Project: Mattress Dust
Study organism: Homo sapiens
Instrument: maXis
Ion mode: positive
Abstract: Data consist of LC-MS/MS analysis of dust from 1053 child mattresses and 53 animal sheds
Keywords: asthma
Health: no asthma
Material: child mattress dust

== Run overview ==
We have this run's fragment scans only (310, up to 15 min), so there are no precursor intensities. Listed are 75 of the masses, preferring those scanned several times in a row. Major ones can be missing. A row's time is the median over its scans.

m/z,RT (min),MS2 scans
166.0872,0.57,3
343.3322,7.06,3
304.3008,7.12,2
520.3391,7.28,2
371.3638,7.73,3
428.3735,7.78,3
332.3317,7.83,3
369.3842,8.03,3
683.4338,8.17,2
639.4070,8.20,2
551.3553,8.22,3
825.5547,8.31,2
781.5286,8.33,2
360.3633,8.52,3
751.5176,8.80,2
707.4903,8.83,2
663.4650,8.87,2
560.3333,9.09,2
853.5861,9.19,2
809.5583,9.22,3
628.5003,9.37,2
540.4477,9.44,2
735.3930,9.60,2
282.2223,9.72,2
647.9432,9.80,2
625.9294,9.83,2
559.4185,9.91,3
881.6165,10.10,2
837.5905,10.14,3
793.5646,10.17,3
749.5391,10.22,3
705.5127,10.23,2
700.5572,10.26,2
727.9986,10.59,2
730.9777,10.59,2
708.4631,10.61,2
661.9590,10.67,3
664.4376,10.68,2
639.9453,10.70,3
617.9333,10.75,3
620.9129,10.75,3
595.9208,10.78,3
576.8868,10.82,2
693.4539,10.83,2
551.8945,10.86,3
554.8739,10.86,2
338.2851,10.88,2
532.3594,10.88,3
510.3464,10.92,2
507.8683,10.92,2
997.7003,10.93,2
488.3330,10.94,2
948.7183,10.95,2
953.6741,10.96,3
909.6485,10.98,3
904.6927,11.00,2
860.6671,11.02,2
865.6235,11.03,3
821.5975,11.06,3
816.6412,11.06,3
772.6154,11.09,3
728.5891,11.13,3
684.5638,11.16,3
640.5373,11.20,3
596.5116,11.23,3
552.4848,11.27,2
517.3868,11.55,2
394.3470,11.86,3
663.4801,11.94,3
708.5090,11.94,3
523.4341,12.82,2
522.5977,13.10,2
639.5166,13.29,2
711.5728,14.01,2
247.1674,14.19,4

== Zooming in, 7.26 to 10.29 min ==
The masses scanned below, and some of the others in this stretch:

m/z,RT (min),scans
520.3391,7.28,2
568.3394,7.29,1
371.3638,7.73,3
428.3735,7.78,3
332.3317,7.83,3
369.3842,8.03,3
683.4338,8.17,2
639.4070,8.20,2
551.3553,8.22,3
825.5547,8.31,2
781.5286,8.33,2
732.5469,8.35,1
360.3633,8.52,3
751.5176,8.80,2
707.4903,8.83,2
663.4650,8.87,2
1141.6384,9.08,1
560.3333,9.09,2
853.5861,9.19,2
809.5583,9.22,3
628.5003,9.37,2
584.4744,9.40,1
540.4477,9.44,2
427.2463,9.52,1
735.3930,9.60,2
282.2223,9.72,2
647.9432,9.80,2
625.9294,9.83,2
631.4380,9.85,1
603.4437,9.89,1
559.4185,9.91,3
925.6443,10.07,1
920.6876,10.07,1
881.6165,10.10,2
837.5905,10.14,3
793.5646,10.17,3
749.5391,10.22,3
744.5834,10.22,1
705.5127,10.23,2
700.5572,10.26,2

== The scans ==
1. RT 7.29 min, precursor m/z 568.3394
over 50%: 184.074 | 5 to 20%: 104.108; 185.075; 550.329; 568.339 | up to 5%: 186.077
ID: lysophosphatidylcholine; LPC 22:6; C30H50NO7P; [M+H]+.
Fragment ions: m/z 568.339 C30H51NO7P+ precursor | m/z 550.329 C30H49NO6P+ loss of H2O | m/z 104.108 C5H14NO+

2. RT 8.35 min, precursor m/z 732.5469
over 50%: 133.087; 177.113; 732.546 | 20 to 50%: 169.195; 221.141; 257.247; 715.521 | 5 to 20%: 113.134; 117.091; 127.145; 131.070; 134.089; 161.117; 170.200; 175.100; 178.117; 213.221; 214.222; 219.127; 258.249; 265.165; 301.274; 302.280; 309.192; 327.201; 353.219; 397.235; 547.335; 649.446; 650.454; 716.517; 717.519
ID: Ion formula C36H78NO13+; adduct and structure open. Estimated probability 0.99.
Fragment ions: m/z 732.546 C36H78NO13+ precursor | m/z 716.517 C35H74NO13+ loss of CH4 | m/z 715.521 C36H75O13+ loss of NH3 | m/z 547.335 C24H51O13+ loss of C12H27N | m/z 397.235 C25H33O4+ | m/z 353.219 C16H33O8+ | m/z 327.201 C14H31O8+ | m/z 309.192 C14H29O7+ | m/z 301.274 C18H37O3+ | m/z 265.165 C12H25O6+ | m/z 257.247 C16H33O2+ | m/z 213.221 C14H29O+ | m/z 169.195 C12H25+ | m/z 161.117 C8H17O3+ | m/z 131.070 C6H11O3+ | m/z 117.091 C6H13O2+ | m/z 113.134 C8H17+

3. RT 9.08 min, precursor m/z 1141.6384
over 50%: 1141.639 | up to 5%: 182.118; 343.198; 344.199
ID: [M+Na]+ of C60H90N6O14: Emodepside, CC(C)CC1C(=O)OC(Cc2ccc(N3CCOCC3)cc2)C(=O)N(C)C(CC(C)C)C(=O)OC(C)C(=O)N(C)C(CC(C)C)C(=O)OC(Cc2ccc(N3CCOCC3)cc2)C(=O)N(C)C(CC(C)C)C(=O)OC(C)C(=O)N1C, or an isomer much like it. Estimated probability 0.93.
Fragment ions: m/z 1141.639 C60H90N6NaO14+ precursor | m/z 182.118 C10H16NO2+

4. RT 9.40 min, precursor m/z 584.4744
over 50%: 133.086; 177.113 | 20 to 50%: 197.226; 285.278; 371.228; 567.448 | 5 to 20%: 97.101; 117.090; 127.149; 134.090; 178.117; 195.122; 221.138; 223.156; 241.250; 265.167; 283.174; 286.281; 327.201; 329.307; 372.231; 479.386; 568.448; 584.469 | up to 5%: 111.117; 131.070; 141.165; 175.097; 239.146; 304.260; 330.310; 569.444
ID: Tentatively CCCCCCCCCCCCCCOCCOCCOCCOCCOCCOCCOCCOCCO or a related isomer (C30H62O9, [M+NH4]+). Estimated probability 0.52.
Fragment ions: m/z 584.469 C30H66NO9+ precursor | m/z 568.448 C29H62NO9+ loss of CH4 | m/z 567.448 C30H63O9+ loss of NH3 | m/z 371.228 C16H35O9+ | m/z 327.201 C14H31O8+ | m/z 285.278 C18H37O2+ | m/z 283.174 C12H27O7+ | m/z 241.250 C16H33O+ | m/z 239.146 C10H23O6+ | m/z 221.138 C10H21O5+ | m/z 197.226 C14H29+ | m/z 195.122 C8H19O5+ | m/z 175.097 C8H15O4+ | m/z 141.165 C10H21+ | m/z 131.070 C6H11O3+ | m/z 127.149 C9H19+ | m/z 117.090 C6H13O2+ | m/z 111.117 C8H15+ | m/z 97.101 C7H13+

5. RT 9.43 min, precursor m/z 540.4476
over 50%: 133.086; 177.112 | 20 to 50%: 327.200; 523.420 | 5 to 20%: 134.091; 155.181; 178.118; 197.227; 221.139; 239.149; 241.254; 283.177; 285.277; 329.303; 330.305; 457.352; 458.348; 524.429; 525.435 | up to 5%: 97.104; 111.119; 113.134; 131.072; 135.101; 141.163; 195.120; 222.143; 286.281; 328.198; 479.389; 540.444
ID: Likely formula C28H58O8 ([M+NH4]+, ion C28H62NO8+). Estimated probability 0.84. Likely class: Organooxygen compounds. This scan alone may not settle the call.
Candidates for C28H58O8 [M+NH4]+, with the chance of each: 0.36 CCCCCCCCCCCCCCOCCOCCOCCOCCOCCOCCOCCO | 0.64 other
Fragment ions: m/z 540.444 C28H62NO8+ precursor | m/z 523.420 C28H59O8+ loss of NH3 | m/z 479.389 C26H55O7+ loss of C2H7NO | m/z 327.200 C14H31O8+ | m/z 285.277 C18H37O2+ | m/z 241.254 C16H33O+ | m/z 239.149 C10H23O6+ | m/z 197.227 C14H29+ | m/z 155.181 C11H23+ | m/z 141.163 C10H21+ | m/z 113.134 C8H17+

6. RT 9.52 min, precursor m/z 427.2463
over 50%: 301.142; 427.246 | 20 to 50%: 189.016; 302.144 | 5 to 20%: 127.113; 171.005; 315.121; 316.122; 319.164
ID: Likely formula C24H36O5 ([M+Na]+, ion C24H36NaO5+). Estimated probability 0.86. Likely class: Benzene and substituted derivatives.
Candidates for C24H36O5 [M+Na]+, with the chance of each: 0.11 2-O-octanoyl 1-O-octyl benzene-1,2-dicarboxylate, CCCCCCCCOC(=O)c1ccccc1C(=O)OC(=O)CCCCCCC | 0.06 CCCCC(CC)COC(=O)c1ccccc1C(=O)OCC(CC)CCC(C)=O (in silico) | 0.83 other
Fragment ions: m/z 427.246 C24H36NaO5+ precursor | m/z 315.121 C16H20NaO5+ loss of C8H16 | m/z 127.113 C8H15O+

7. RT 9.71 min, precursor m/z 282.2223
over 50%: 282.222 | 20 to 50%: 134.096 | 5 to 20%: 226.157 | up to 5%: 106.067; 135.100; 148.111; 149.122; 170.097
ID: Likely formula C20H27N ([M+H]+, ion C20H28N+). Estimated probability 0.95. Likely class: Benzene and substituted derivatives.
Candidates for C20H27N [M+H]+, with the chance of each: 0.28 DBDPA, CC(C)(C)c1ccc(Nc2ccc(C(C)(C)C)cc2)cc1 | 0.72 other
Fragment ions: m/z 282.222 C20H28N+ precursor | m/z 226.157 C16H20N+ loss of C4H8 | m/z 170.097 C12H12N+ loss of C8H16 | m/z 148.111 C10H14N+ loss of C10H14 | m/z 134.096 C9H12N+ loss of C11H16 | m/z 106.067 C7H8N+ loss of C13H20

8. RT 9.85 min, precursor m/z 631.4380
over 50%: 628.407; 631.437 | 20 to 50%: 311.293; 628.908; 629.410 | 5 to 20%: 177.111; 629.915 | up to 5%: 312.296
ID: Ion formula probably C32H64NaO10+.

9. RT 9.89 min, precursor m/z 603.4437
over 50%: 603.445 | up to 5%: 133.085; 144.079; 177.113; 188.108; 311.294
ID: Likely formula C31H64O9 ([M+Na]+, ion C31H64NaO9+). This scan alone may not settle the call. Estimated probability 0.76.
Candidates for C31H64O9 [M+Na]+, with the chance of each: 0.12 CCCCCCCCCCCCCOCCOCCOCCOCCOCCOCCOCCOCCOCC | 0.04 CCCCCCCCCCCCCCCOCCOCCOCCOCCOCCOCCOCCOCCO | 0.03 CCCCCCCCCCCCOCC(C)OCC(C)OCC(C)OCCOCCOCCOCCOCCO | 0.81 other
Fragment ions: m/z 603.445 C31H64NaO9+ precursor | m/z 311.294 C20H39O2+

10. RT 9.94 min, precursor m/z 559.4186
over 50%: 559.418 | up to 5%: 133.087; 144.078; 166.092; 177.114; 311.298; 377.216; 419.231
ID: Likely formula C29H60O8 ([M+Na]+, ion C29H60NaO8+). Estimated probability 0.70.
Candidates for C29H60O8 [M+Na]+, with the chance of each: 0.36 CCCCCCCCCCCCCOCCOCCOCCOCCOCCOCCOCCOCC | 0.15 CCCCCCCCCCCCCCCOCCOCCOCCOCCOCCOCCOCCO | 0.04 CCCCCCCCCCCCOCCOCCOCCOCCOCCCCCOCCOCCO | 0.45 other
Fragment ions: m/z 559.418 C29H60NaO8+ precursor | m/z 377.216 C16H34NaO8+ loss of C13H26 | m/z 311.298 C20H39O2+

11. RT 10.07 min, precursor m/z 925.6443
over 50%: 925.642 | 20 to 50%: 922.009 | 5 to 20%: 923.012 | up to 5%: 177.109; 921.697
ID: Ion formula probably C46H94NaO16+. This ion alone may not settle the call.

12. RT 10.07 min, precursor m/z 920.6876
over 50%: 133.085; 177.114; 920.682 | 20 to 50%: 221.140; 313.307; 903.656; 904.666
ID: Ion formula C46H98NO16+; adduct and structure open. Estimated probability 0.91.
Fragment ions: m/z 920.682 C46H98NO16+ precursor | m/z 904.666 C45H94NO16+ loss of CH4 | m/z 903.656 C46H95O16+ loss of NH3 | m/z 313.307 C20H41O2+ | m/z 221.140 C10H21O5+

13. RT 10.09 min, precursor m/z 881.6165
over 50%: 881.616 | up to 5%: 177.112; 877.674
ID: Ion formula probably C44H90NaO15+. This ion alone may not settle the call.

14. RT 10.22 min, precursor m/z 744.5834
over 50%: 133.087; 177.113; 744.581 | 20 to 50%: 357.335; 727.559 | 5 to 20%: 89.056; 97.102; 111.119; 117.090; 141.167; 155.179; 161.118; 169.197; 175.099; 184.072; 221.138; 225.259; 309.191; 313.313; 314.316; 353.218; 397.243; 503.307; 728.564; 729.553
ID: Likely formula C38H78O12 ([M+NH4]+, ion C38H82NO12+). Estimated probability 0.96.
Candidates for C38H78O12 [M+NH4]+, with the chance of each: 0.43 CCCCCCCCCCCCCCCCOCCOCCOCCOCCOCCOCCOCCOCCOCCOCCOCCO | 0.57 other
Fragment ions: m/z 744.581 C38H82NO12+ precursor | m/z 727.559 C38H79O12+ loss of NH3 | m/z 503.307 C22H47O12+ | m/z 397.243 C18H37O9+ | m/z 357.335 C22H45O3+ | m/z 353.218 C16H33O8+ | m/z 313.313 C20H41O2+ | m/z 309.191 C14H29O7+ | m/z 225.259 C16H33+ | m/z 221.138 C10H21O5+ | m/z 161.118 C8H17O3+ | m/z 155.179 C11H23+ | m/z 117.090 C6H13O2+ | m/z 97.102 C7H13+

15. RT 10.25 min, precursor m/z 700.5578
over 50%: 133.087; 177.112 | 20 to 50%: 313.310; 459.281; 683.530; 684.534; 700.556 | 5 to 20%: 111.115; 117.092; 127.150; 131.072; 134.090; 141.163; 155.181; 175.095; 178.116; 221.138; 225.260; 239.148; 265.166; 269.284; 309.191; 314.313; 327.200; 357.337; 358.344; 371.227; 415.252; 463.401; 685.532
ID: Likely formula C36H74O11 ([M+NH4]+, ion C36H78NO11+). Estimated probability 0.98. Likely class: Organooxygen compounds.
Candidates for C36H74O11 [M+NH4]+, with the chance of each: 0.44 CCCCCCCCCCCCCCCCOCCOCCOCCOCCOCCOCCOCCOCCOCCOCCO | 0.56 other
Fragment ions: m/z 700.556 C36H78NO11+ precursor | m/z 683.530 C36H75O11+ loss of NH3 | m/z 463.401 C26H55O6+ | m/z 459.281 C20H43O11+ | m/z 415.252 C18H39O10+ | m/z 371.227 C16H35O9+ | m/z 357.337 C22H45O3+ | m/z 327.200 C14H31O8+ | m/z 313.310 C20H41O2+ | m/z 309.191 C14H29O7+ | m/z 269.284 C18H37O+ | m/z 265.166 C12H25O6+ | m/z 239.148 C10H23O6+ | m/z 221.138 C10H21O5+ | m/z 175.095 C8H15O4+ | m/z 155.181 C11H23+ | m/z 141.163 C10H21+ | m/z 127.150 C9H19+ | m/z 117.092 C6H13O2+ | m/z 111.115 C8H15+

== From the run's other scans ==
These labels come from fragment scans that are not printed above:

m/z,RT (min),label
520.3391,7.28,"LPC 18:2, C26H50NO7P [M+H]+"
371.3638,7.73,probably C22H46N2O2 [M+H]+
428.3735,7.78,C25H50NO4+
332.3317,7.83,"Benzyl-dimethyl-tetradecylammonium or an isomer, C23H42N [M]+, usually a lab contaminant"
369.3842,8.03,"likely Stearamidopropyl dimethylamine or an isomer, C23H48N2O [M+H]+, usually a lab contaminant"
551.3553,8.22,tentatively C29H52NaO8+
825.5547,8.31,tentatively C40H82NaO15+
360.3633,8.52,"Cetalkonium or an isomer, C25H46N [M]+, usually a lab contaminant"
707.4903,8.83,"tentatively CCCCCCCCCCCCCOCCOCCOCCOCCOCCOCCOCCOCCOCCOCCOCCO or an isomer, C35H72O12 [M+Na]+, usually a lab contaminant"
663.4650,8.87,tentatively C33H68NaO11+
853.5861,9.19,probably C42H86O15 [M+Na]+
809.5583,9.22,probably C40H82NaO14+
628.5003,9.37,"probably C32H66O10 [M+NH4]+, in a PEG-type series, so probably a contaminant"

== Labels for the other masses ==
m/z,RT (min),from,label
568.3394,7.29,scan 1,"LPC 22:6, C30H50NO7P [M+H]+"
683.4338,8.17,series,"likely an ethoxylated polymer, in a series 44.026 Da apart in neutral mass"
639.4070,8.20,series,"likely an ethoxylated polymer, in a series 44.026 Da apart in neutral mass"
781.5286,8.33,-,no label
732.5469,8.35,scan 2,C36H78NO13+
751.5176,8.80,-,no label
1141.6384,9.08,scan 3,"Emodepside or an isomer, C60H90N6O14 [M+Na]+"
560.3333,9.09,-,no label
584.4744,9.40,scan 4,"tentatively CCCCCCCCCCCCCCOCCOCCOCCOCCOCCOCCOCCOCCO or an isomer, C30H62O9 [M+NH4]+, usually a lab contaminant"
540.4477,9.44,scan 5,"probably C28H58O8 [M+NH4]+, in a PEG-type series, so probably a contaminant"
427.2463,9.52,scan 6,probably C24H36O5 [M+Na]+
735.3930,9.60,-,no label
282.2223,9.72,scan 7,probably C20H27N [M+H]+
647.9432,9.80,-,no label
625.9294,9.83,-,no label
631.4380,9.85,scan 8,tentatively C32H64NaO10+
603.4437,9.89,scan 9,probably C31H64O9 [M+Na]+
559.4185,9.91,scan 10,probably C29H60O8 [M+Na]+
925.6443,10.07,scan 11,tentatively C46H94NaO16+
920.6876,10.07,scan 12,C46H98NO16+
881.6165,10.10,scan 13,tentatively C44H90NaO15+
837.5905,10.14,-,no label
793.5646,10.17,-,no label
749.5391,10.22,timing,probably [M+Na]+ of the molecule that gives 744.5834 (C38H78O12)
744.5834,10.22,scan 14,probably C38H78O12 [M+NH4]+
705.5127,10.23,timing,probably [M+Na]+ of the molecule that gives 700.5572 (C36H74O11)
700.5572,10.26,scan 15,probably C36H74O11 [M+NH4]+

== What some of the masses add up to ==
- At 10.22 min, 2 masses probably come from one molecule, C38H78O12: 744.5834 [M+NH4]+ and 749.5391 [M+Na]+.
- At 10.26 min, 2 masses probably come from one molecule, C36H74O11: 700.5572 [M+NH4]+ and 705.5127 [M+Na]+.